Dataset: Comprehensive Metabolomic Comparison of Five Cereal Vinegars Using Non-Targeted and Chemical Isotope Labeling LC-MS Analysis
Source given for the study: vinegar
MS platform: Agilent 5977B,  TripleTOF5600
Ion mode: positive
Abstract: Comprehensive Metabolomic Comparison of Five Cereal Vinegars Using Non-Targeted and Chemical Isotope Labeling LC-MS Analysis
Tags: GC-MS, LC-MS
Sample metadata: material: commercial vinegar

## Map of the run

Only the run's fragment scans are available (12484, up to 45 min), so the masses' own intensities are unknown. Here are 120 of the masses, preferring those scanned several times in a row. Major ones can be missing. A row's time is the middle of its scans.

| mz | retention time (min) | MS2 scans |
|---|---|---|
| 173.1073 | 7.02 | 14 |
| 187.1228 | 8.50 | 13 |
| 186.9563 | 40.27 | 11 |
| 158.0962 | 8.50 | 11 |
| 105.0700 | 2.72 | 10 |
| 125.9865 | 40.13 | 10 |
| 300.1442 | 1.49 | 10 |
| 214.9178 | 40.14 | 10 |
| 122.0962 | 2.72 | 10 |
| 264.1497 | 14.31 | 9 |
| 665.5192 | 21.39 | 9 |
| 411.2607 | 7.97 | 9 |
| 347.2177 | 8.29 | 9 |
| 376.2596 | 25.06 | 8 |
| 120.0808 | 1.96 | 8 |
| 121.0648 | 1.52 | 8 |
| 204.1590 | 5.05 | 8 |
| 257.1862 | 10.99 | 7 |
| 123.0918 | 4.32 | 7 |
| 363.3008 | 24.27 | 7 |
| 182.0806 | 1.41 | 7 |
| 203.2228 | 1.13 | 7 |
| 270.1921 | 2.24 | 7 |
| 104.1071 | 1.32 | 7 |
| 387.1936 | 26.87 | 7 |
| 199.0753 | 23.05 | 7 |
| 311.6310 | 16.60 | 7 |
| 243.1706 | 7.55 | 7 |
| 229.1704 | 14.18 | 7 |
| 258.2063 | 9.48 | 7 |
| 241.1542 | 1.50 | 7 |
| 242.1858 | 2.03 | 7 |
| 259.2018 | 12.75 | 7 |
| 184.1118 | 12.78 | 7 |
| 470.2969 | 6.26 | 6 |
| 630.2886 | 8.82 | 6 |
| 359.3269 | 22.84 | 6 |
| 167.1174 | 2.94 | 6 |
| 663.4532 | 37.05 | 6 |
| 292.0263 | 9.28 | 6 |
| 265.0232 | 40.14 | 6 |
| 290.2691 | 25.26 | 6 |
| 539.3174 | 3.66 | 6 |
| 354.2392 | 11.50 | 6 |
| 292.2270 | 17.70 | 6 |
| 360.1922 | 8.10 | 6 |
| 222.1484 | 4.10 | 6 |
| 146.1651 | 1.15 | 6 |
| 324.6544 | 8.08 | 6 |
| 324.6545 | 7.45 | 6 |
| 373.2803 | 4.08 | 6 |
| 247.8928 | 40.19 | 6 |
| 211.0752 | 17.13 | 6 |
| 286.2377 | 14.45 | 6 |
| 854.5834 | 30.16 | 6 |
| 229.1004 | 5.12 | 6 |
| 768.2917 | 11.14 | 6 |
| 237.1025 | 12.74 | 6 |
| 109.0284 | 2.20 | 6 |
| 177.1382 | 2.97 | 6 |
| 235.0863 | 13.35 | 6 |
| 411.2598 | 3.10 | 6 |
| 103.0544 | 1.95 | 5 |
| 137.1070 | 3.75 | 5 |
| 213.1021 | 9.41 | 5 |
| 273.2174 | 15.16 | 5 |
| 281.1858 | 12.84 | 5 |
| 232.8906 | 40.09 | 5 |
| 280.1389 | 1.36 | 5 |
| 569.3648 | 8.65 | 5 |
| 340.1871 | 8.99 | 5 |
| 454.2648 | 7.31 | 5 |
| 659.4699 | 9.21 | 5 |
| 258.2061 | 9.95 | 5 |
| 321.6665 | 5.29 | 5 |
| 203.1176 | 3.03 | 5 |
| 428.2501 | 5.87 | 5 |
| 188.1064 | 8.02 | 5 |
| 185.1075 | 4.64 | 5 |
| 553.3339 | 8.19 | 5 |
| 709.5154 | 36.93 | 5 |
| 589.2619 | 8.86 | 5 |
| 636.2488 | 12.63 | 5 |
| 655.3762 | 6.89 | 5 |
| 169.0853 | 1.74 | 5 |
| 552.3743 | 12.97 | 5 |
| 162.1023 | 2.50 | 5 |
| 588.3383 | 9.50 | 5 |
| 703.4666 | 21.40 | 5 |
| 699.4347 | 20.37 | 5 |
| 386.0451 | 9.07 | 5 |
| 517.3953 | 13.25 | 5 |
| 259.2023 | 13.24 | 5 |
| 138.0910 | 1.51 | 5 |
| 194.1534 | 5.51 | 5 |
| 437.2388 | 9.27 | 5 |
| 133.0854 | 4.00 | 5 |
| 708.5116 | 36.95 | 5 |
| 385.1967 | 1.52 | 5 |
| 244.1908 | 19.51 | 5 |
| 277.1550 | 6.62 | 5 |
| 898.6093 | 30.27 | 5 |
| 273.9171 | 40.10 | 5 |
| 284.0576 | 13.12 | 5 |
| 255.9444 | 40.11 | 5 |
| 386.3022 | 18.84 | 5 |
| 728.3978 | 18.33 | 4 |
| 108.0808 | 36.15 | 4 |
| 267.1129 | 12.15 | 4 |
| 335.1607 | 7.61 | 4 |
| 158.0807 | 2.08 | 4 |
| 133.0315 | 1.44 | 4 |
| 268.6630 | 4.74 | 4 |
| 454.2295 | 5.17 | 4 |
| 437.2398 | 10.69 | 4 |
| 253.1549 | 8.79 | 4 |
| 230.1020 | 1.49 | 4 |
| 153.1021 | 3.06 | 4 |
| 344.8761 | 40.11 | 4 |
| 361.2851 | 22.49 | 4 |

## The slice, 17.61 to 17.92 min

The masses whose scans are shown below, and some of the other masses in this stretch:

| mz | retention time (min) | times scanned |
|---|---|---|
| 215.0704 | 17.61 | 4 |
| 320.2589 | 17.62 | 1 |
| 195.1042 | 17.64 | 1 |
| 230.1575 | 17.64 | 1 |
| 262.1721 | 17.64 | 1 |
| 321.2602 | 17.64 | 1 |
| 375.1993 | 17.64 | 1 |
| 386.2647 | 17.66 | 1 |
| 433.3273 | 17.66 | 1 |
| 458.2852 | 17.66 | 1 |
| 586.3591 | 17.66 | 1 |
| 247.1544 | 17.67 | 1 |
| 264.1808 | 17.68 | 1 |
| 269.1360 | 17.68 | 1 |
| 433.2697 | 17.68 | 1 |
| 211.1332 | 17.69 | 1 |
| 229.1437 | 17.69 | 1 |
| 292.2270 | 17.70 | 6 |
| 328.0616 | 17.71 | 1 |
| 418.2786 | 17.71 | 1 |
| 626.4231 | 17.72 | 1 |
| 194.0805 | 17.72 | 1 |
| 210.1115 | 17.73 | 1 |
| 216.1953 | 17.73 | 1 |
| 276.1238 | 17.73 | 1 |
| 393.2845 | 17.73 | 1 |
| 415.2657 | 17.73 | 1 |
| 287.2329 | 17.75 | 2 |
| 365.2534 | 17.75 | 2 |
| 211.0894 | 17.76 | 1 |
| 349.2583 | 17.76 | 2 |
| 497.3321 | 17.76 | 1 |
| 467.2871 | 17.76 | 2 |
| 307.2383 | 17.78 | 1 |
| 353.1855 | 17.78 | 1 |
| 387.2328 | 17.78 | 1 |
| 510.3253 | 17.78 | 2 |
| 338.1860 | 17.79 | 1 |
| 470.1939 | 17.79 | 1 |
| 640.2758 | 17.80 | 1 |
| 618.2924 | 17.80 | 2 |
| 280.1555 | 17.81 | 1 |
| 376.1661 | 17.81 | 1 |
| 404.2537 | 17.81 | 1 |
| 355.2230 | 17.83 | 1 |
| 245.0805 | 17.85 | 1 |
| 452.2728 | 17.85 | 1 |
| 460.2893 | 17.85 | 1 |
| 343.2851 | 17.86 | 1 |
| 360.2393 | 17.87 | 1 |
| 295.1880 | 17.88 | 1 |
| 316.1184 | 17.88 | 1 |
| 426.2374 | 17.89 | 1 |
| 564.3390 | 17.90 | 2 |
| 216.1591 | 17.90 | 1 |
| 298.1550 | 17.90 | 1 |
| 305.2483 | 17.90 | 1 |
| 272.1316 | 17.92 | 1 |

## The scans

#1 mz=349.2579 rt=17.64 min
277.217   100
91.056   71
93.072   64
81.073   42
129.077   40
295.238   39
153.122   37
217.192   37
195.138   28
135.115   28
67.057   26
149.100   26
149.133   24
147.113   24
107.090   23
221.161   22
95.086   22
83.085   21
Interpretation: Best ion formula, uncertain: C18H37O6+. The call may need more than this one scan. Much of the strong signal is not assigned to this ion.

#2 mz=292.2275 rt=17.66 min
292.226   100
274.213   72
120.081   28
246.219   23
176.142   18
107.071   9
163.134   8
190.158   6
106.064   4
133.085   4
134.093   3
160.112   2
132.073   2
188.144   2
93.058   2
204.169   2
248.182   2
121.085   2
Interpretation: Fragments with one fitting formula: 120.081 C8H10N+.

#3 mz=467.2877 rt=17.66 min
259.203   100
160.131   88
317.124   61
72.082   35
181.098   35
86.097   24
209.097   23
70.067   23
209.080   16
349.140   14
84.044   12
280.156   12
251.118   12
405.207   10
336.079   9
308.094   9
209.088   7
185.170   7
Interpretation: Fragments with one fitting formula: 86.097 C5H12N+, 84.044 C4H6NO+.

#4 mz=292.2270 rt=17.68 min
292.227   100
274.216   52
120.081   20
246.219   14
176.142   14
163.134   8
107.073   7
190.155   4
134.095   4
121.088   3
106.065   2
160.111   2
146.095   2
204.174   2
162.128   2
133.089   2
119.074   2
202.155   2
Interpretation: Ion C18H30NO2+, likely [M+H]+ of C18H29NO2; structure open.
Assigned peaks: 292.227 = C18H30NO2+ (precursor) | 274.216 = C18H28NO+ | 176.142 = C12H18N+ | 160.111 = C11H14N+ | 134.095 = C9H12N+ | 120.081 = C8H10N+ | 107.073 = C7H9N+• | 106.065 = C7H8N+

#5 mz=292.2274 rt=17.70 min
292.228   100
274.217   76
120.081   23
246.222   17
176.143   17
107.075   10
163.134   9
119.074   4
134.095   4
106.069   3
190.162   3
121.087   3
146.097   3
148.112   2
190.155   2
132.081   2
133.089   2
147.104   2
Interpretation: Ion C18H30NO2+, likely [M+H]+ of C18H29NO2; structure open.
Assigned peaks: 292.228 = C18H30NO2+ (precursor) | 274.217 = C18H28NO+ | 246.222 = C17H28N+ | 176.143 = C12H18N+ | 163.134 = C11H17N+• | 134.095 = C9H12N+ | 120.081 = C8H10N+

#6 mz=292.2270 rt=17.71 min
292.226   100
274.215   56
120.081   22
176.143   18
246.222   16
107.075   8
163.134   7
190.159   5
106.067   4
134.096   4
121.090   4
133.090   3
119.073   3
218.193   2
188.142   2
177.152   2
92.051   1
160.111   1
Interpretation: Ion C18H30NO2+, likely [M+H]+ of C18H29NO2; structure open.
Assigned peaks: 292.226 = C18H30NO2+ (precursor) | 274.215 = C18H28NO+ | 246.222 = C17H28N+ | 190.159 = C13H20N+ | 176.143 = C12H18N+ | 134.096 = C9H12N+ | 120.081 = C8H10N+

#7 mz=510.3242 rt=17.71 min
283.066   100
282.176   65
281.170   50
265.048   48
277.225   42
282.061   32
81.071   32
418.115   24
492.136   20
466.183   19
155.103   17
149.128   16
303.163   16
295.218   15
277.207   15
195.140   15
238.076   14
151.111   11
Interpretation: Best ion formula, uncertain: C28H48NO5S+.

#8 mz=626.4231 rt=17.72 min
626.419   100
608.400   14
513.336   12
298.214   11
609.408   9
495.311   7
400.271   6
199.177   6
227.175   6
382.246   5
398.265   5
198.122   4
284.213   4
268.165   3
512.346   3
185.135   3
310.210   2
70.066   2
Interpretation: Fragments with one fitting formula: 70.066 C4H8N+.

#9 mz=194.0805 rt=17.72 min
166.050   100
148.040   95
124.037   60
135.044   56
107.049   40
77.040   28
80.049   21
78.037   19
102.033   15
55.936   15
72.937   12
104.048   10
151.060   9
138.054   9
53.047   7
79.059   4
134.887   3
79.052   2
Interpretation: Ion C10H12NO3+, likely [M+H]+ of C10H11NO3; structure open.
Assigned peaks: 166.050 = C8H8NO3+ | 148.040 = C8H6NO2+ | 138.054 = C7H8NO2+ | 135.044 = C8H7O2+ | 107.049 = C7H7O+ | 102.033 = C7H4N+ | 80.049 = C5H6N+

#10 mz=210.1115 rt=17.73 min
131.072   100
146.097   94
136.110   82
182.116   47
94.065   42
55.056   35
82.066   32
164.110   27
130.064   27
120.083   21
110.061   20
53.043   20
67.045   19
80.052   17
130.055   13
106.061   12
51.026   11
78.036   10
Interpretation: Losses from the precursor: CO to 182.116, C2H2O3 to 136.110. Fragments with one fitting formula: 146.097 C10H12N+, 110.061 C6H8NO+, 94.065 C6H8N+, 82.066 C5H8N+.

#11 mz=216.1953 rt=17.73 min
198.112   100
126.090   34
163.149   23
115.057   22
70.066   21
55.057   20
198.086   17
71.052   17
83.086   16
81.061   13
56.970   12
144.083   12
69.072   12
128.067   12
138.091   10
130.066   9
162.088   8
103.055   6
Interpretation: Best ion formula, uncertain: C12H26NO2+. Much of the strong signal is not assigned to this ion.

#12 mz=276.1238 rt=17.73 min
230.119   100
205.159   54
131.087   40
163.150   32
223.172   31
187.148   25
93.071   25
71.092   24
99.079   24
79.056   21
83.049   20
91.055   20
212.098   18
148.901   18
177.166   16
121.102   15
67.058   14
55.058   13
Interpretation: Ion C15H18NO4+, likely [M+H]+ of C15H17NO4; structure open. Much of the strong signal is not assigned to this ion.

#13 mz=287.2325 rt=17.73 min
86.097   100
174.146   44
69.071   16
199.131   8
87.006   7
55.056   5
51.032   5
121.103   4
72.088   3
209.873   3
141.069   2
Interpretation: Fragments with one fitting formula: 86.097 C5H12N+, 69.071 C5H9+.

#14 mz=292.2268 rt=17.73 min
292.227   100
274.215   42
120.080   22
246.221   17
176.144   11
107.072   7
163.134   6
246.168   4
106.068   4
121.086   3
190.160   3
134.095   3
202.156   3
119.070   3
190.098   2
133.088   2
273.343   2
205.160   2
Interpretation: Ion C18H30NO2+, likely [M+H]+ of C18H29NO2; structure open.
Assigned peaks: 292.227 = C18H30NO2+ (precursor) | 274.215 = C18H28NO+ | 246.221 = C17H28N+ | 190.160 = C13H20N+ | 176.144 = C12H18N+ | 120.080 = C8H10N+ | 107.072 = C7H9N+•

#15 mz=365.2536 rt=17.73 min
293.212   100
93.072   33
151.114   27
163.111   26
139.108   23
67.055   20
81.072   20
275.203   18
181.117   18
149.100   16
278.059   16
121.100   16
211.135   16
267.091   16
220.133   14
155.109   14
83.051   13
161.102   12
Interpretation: Best ion formula, uncertain: C18H37O7+.

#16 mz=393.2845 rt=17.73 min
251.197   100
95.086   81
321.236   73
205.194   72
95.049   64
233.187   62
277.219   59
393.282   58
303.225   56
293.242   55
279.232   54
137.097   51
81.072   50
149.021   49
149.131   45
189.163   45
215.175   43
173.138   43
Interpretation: Best ion formula, uncertain: C20H41O7+. Another ion of the same compound would help confirm this.

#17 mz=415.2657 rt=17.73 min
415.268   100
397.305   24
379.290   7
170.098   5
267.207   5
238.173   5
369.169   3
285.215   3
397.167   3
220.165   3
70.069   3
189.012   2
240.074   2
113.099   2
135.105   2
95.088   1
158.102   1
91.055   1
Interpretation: Losses from the precursor: HCl to 379.290. Fragments with one fitting formula: 170.098 C12H12N+.

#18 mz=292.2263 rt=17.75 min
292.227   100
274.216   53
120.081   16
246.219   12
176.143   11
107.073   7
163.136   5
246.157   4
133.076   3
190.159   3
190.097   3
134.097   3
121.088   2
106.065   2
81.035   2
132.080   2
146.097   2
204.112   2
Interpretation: Ion C18H30NO2+, likely [M+H]+ of C18H29NO2; structure open.
Assigned peaks: 292.227 = C18H30NO2+ (precursor) | 274.216 = C18H28NO+ | 190.159 = C13H20N+ | 176.143 = C12H18N+ | 134.097 = C9H12N+ | 120.081 = C8H10N+ | 107.073 = C7H9N+• | 106.065 = C7H8N+

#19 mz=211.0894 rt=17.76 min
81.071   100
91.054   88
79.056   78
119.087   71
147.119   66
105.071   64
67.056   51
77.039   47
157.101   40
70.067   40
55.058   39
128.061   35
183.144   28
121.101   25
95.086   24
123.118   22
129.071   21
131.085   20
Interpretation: Fragments with one fitting formula: 121.101 C9H13+, 105.071 C8H9+, 95.086 C7H11+, 91.054 C7H7+, 81.071 C6H9+, 77.039 C6H5+.

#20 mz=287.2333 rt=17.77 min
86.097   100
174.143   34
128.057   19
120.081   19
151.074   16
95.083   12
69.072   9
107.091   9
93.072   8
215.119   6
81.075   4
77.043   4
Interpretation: Fragments with one fitting formula: 86.097 C5H12N+.

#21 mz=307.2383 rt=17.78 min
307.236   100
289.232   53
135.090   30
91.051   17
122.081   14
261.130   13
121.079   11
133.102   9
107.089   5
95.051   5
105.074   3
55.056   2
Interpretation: Fragments with one fitting formula: 133.102 C10H13+.

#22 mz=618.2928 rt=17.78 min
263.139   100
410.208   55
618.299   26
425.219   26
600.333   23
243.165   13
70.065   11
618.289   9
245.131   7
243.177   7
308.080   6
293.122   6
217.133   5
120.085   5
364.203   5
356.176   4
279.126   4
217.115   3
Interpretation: Best ion formula, uncertain: C33H40N5O7+. A better scan would help confirm this.
Assigned peaks: 618.299 = C33H40N5O7+ (precursor) | 618.289 = C33H40N5O7+ (precursor) | 410.208 = C23H28N3O4+ | 364.203 = C22H26N3O2+ | 356.176 = C23H22N3O+ | 263.139 = C14H19N2O3+ | 217.133 = C13H17N2O+ | 70.065 = C4H8N+

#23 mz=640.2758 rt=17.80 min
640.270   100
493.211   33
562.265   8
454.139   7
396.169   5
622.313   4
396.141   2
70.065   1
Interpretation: Best ion formula, uncertain: C33H39N5NaO7+. Another ion of the same compound would help confirm this.

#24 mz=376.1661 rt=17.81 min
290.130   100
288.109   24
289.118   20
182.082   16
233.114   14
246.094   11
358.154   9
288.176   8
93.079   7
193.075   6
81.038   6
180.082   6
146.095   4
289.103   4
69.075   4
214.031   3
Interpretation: Formula candidates: C19H23FN3O4+ 0.62. Top candidate: [M+H]+ of C19H22FN3O4. Under C19H23FN3O4+: assigned product ions: 358.154 C19H21FN3O3+, 289.118 C15H17N2O4+, 288.176 C18H23FNO+, 246.094 C14H13FNO2+, 180.082 C10H11FNO+.

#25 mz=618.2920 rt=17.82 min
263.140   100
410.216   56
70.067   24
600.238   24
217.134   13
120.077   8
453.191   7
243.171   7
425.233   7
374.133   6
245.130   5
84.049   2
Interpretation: Best ion formula, uncertain: C33H40N5O7+.
Assigned peaks: 374.133 = C18H20N3O6+ | 263.140 = C14H19N2O3+ | 243.171 = C12H23N2O3+ | 217.134 = C13H17N2O+ | 120.077 = C3H10N3O2+
Ranked candidates for C33H39N5O7 [M+H]+: O=C1CCC(C(=O)N2CCCC2C(=O)NC(Cc2ccccc2)C(=O)N2CCCC2C(=O)NC(Cc2ccccc2)C(=O)O)N1 (in silico) 0.11 | not listed 0.89

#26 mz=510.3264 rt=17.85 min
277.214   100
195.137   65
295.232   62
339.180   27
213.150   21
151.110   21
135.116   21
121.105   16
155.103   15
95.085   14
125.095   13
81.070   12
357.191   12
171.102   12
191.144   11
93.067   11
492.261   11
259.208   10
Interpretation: Composition C24H48NO10+; not identified further.
Assigned peaks: 277.214 = C18H29O2+ | 213.150 = C12H21O3+ | 195.137 = C12H19O2+ | 191.144 = C13H19O+ | 171.102 = C9H15O3+ | 135.116 = C10H15+ | 125.095 = C8H13O+ | 95.085 = C7H11+ | 81.070 = C6H9+

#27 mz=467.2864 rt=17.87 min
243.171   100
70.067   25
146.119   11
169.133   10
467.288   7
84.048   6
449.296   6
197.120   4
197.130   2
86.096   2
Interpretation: Ion C23H39N4O6+, likely [M+H]+ of C23H38N4O6; structure open.
Assigned peaks: 467.288 = C23H39N4O6+ (precursor) | 243.171 = C12H23N2O3+ | 169.133 = C9H17N2O+ | 146.119 = C7H16NO2+

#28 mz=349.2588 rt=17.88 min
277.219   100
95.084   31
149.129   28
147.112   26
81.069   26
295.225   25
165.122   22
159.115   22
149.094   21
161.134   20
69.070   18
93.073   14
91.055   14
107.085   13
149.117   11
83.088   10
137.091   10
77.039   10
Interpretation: Best ion formula, uncertain: C18H37O6+. Much of the strong signal is not assigned to this ion.

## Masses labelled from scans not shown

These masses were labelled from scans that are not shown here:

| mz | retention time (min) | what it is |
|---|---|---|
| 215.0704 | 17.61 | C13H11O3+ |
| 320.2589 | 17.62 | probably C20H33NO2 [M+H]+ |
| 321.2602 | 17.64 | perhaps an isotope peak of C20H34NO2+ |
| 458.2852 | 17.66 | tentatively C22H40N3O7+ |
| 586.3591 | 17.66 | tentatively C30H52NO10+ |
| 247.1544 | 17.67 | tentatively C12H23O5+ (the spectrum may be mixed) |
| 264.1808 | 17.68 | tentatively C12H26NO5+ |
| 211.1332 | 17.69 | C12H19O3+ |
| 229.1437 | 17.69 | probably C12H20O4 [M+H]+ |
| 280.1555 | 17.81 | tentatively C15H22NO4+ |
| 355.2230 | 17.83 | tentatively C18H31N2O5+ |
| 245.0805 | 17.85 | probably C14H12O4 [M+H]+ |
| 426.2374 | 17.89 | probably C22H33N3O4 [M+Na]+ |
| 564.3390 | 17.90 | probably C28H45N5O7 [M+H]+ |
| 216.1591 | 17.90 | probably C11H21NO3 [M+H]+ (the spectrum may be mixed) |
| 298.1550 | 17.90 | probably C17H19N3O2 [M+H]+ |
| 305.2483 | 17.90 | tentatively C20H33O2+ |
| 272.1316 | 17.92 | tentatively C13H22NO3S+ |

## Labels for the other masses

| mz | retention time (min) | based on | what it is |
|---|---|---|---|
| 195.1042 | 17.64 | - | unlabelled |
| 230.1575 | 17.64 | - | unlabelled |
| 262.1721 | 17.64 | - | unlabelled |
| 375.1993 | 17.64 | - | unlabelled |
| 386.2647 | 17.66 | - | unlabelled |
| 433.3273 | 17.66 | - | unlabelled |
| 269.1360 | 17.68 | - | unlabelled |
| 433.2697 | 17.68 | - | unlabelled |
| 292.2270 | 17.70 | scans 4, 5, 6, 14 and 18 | probably C18H29NO2 [M+H]+ |
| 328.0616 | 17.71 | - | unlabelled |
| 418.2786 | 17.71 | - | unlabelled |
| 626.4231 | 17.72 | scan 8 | unlabelled |
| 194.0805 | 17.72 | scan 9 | probably C10H11NO3 [M+H]+ |
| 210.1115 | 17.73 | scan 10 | unlabelled |
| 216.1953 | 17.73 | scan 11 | tentatively C12H26NO2+ (the spectrum may be mixed) |
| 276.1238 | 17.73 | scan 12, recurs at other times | probably C15H17NO4 [M+H]+ (the spectrum may be mixed) (perhaps background, or a peak's tail) |
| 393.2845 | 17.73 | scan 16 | tentatively C20H41O7+ |
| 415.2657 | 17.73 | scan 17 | unlabelled |
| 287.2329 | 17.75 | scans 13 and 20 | unlabelled |
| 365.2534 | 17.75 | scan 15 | tentatively C18H37O7+ |
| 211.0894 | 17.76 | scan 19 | unlabelled |
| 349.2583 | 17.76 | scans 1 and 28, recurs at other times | tentatively C18H37O6+ (the spectrum may be mixed) (perhaps background, or a peak's tail) |
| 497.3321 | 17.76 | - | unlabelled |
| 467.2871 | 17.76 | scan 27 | probably C23H38N4O6 [M+H]+ |
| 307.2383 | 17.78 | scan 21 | unlabelled |
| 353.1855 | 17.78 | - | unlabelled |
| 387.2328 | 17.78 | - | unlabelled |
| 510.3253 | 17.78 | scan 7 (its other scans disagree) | tentatively C28H48NO5S+ |
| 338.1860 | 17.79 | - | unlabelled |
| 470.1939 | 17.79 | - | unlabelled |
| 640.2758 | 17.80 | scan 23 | tentatively C33H39N5NaO7+ |
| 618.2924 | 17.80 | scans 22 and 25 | tentatively C33H40N5O7+ |
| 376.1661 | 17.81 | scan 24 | unlabelled |
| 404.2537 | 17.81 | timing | probably [M+H]+ of the molecule that gives 426.2374 (C22H33N3O4) |
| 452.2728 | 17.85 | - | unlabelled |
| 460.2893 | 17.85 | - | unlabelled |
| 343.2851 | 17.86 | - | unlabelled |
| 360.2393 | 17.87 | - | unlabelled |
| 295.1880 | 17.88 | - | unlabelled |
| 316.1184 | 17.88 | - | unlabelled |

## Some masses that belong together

- At 17.89 min, 2 masses probably come from one molecule, C22H33N3O4: 426.2374 [M+Na]+ and 404.2537 [M+H]+.